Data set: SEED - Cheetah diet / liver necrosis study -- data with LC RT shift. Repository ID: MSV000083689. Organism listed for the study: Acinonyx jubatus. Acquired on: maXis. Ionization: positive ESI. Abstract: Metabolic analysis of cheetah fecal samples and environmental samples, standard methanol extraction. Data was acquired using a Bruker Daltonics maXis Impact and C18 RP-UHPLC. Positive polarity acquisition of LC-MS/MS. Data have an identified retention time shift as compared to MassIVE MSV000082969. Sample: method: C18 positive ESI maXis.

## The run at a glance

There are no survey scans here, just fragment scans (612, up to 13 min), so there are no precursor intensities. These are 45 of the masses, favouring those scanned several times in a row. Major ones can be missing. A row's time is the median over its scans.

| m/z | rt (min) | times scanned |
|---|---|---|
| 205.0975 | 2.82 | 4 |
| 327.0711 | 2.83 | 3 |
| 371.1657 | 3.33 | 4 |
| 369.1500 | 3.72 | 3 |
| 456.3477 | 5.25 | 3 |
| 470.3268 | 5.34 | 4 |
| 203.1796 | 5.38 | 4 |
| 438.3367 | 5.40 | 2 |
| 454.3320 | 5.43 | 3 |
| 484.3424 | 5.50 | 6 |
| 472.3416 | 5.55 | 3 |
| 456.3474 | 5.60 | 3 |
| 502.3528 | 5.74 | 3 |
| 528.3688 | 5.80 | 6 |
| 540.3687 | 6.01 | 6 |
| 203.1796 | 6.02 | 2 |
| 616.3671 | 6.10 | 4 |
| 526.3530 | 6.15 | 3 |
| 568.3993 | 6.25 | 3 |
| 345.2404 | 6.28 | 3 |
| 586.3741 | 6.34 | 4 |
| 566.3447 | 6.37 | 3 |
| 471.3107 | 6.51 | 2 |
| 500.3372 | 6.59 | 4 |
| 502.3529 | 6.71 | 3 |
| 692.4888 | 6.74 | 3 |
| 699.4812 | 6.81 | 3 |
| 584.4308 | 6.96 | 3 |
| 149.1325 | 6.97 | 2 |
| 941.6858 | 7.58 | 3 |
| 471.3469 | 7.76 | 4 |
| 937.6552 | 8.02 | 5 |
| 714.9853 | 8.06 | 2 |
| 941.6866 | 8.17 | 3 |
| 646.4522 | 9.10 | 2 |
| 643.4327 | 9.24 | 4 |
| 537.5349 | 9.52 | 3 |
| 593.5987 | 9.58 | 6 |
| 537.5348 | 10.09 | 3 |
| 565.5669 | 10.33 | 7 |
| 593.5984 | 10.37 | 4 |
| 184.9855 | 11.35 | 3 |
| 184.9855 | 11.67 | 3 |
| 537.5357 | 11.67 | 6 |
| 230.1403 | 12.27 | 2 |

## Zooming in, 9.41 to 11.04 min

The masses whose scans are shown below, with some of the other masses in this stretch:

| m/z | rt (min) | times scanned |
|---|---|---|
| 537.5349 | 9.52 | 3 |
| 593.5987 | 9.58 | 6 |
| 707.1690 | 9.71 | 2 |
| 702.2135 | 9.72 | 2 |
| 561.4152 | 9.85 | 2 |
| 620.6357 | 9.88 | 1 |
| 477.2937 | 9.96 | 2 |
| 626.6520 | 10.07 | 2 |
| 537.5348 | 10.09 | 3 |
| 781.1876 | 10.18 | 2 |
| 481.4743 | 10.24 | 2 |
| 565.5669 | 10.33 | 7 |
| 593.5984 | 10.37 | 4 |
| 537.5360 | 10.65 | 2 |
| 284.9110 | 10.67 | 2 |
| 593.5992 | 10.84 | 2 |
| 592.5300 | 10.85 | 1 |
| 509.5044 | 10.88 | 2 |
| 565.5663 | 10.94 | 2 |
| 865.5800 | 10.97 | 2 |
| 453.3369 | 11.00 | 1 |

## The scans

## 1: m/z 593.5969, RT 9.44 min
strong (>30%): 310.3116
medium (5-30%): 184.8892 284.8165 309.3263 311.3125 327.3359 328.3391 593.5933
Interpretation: [M+H]+ of C38H76N2O2; probably CCCCCCCCCCCCCCCCCC(=O)NCCNC(=O)CCCCCCCCCCCCCCCCC or a near isomer. Class: Fatty Acyls.
Peak formulas, by exact mass:
- 309.3263 C20H41N2+
- 310.3116 C20H40NO+
- 327.3359 C20H43N2O+
- 593.5933 precursor

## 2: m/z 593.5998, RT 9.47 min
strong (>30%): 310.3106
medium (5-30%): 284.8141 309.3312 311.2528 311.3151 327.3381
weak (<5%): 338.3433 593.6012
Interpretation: [M+H]+ of C38H76N2O2; probably CCCCCCCCCCCCCCCCCC(=O)NCCNC(=O)CCCCCCCCCCCCCCCCC or a near isomer. Class: Fatty Acyls.
Peak formulas, by exact mass:
- 310.3106 C20H40NO+
- 327.3381 C20H43N2O+
- 593.6012 precursor

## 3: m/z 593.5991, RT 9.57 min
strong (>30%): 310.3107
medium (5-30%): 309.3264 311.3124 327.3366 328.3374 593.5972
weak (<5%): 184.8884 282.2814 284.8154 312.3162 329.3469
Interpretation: [M+H]+ of C38H76N2O2; probably CCCCCCCCCCCCCCCCCC(=O)NCCNC(=O)CCCCCCCCCCCCCCCCC or a near isomer.
Peak formulas, by exact mass:
- 309.3264 C20H41N2+
- 310.3107 C20H40NO+
- 327.3366 C20H43N2O+
- 593.5972 precursor

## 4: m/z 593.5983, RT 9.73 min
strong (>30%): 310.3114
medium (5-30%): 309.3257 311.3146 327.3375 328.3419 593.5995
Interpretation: [M+H]+ of C38H76N2O2; probably CCCCCCCCCCCCCCCCCC(=O)NCCNC(=O)CCCCCCCCCCCCCCCCC or a near isomer. Class: Fatty Acyls.
Peak formulas, by exact mass:
- 309.3257 C20H41N2+
- 310.3114 C20H40NO+
- 327.3375 C20H43N2O+
- 593.5995 precursor

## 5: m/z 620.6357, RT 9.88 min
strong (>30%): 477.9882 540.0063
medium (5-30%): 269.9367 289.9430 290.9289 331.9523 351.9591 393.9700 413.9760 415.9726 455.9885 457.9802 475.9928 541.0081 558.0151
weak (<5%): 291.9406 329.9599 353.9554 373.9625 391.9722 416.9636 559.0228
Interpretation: Likely inorganic or metal-containing ion.

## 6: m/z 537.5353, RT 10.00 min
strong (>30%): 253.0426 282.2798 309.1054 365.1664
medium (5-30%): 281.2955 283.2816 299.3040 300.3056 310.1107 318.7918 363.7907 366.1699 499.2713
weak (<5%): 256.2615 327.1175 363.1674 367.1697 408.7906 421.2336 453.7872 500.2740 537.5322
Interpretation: [M+H]+ of C34H68N2O2; probably N-[2-(hexadecanoylamino)ethyl]hexadecanamide, CCCCCCCCCCCCCCCC(=O)NCCNC(=O)CCCCCCCCCCCCCCC or a near isomer. Much of the strong signal is not assigned to this ion.

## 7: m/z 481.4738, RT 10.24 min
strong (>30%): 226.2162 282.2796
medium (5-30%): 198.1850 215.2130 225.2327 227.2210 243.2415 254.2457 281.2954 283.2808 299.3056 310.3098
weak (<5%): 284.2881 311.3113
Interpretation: C30H61N2O2+; most likely C30H60N2O2 as [M+H]+. No structure assigned.
Ranked candidates for C30H60N2O2 [M+H]+:
- CCCCCCCCCCCCCCCC(=O)NCCNC(=O)CCCCCCCCCCC (in silico) (18%)
- other (82%)
Peak formulas, by exact mass:
- 198.1850 C12H24NO+
- 215.2130 C12H27N2O+
- 225.2327 C14H29N2+
- 226.2162 C14H28NO+
- 281.2954 C18H37N2+
- 282.2796 C18H36NO+
- 299.3056 C18H39N2O+
- 310.3098 C20H40NO+

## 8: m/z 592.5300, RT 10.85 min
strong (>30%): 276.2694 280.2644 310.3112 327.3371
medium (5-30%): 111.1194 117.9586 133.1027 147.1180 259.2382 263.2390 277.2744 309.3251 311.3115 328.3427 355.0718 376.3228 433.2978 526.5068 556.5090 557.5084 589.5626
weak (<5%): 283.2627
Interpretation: Tentatively the lipid Cer 37:3;O3 (C37H69NO4, [M+H]+).
Peak formulas, by exact mass:
- 147.1180 C11H15+
- 276.2694 C19H34N+
- 280.2644 C18H34NO+
- 283.2627 C18H35O2+
- 310.3112 C20H40NO+
- 376.3228 C24H42NO2+
- 556.5090 C37H66NO2+ loss of 2 H2O

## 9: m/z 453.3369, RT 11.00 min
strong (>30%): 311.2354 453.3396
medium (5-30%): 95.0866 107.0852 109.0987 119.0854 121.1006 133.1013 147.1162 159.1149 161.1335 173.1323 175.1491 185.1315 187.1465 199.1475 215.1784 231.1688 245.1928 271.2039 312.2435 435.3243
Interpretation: By mass alone: 173.1323 C13H17+, 161.1335 C12H17+, 133.1013 C10H13+, 121.1006 C9H13+, 119.0854 C9H11+, 107.0852 C8H11+. No confident formula. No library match.

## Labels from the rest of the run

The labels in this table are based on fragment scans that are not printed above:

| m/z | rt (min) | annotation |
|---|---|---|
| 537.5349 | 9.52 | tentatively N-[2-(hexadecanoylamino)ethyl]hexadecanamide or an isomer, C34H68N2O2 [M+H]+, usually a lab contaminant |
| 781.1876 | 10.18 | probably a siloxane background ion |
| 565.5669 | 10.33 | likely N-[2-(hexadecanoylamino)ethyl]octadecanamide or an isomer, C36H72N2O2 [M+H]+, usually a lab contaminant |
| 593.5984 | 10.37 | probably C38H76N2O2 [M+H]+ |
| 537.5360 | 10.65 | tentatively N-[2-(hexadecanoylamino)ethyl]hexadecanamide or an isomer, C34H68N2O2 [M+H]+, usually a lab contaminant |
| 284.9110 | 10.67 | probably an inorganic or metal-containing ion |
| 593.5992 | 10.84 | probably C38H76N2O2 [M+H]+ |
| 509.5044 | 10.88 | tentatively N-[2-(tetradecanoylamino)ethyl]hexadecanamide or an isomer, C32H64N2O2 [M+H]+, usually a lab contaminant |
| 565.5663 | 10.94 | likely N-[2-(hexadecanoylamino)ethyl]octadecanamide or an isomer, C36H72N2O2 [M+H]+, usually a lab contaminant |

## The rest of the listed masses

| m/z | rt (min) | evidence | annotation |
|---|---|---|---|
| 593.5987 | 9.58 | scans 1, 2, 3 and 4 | likely CCCCCCCCCCCCCCCCCC(=O)NCCNC(=O)CCCCCCCCCCCCCCCCC or an isomer, C38H76N2O2 [M+H]+, usually a lab contaminant |
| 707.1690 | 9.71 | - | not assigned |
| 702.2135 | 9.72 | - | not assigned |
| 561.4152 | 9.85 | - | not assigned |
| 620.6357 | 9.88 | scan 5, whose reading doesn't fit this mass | not assigned |
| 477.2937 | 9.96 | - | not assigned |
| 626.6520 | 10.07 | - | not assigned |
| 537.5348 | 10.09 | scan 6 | likely N-[2-(hexadecanoylamino)ethyl]hexadecanamide or an isomer, C34H68N2O2 [M+H]+ (the spectrum may be mixed), usually a lab contaminant |
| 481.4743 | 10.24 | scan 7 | probably C30H60N2O2 [M+H]+ |
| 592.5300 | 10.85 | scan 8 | tentatively Cer 37:3;O3, C37H69NO4 [M+H]+ |
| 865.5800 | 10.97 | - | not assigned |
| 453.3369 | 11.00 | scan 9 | not assigned |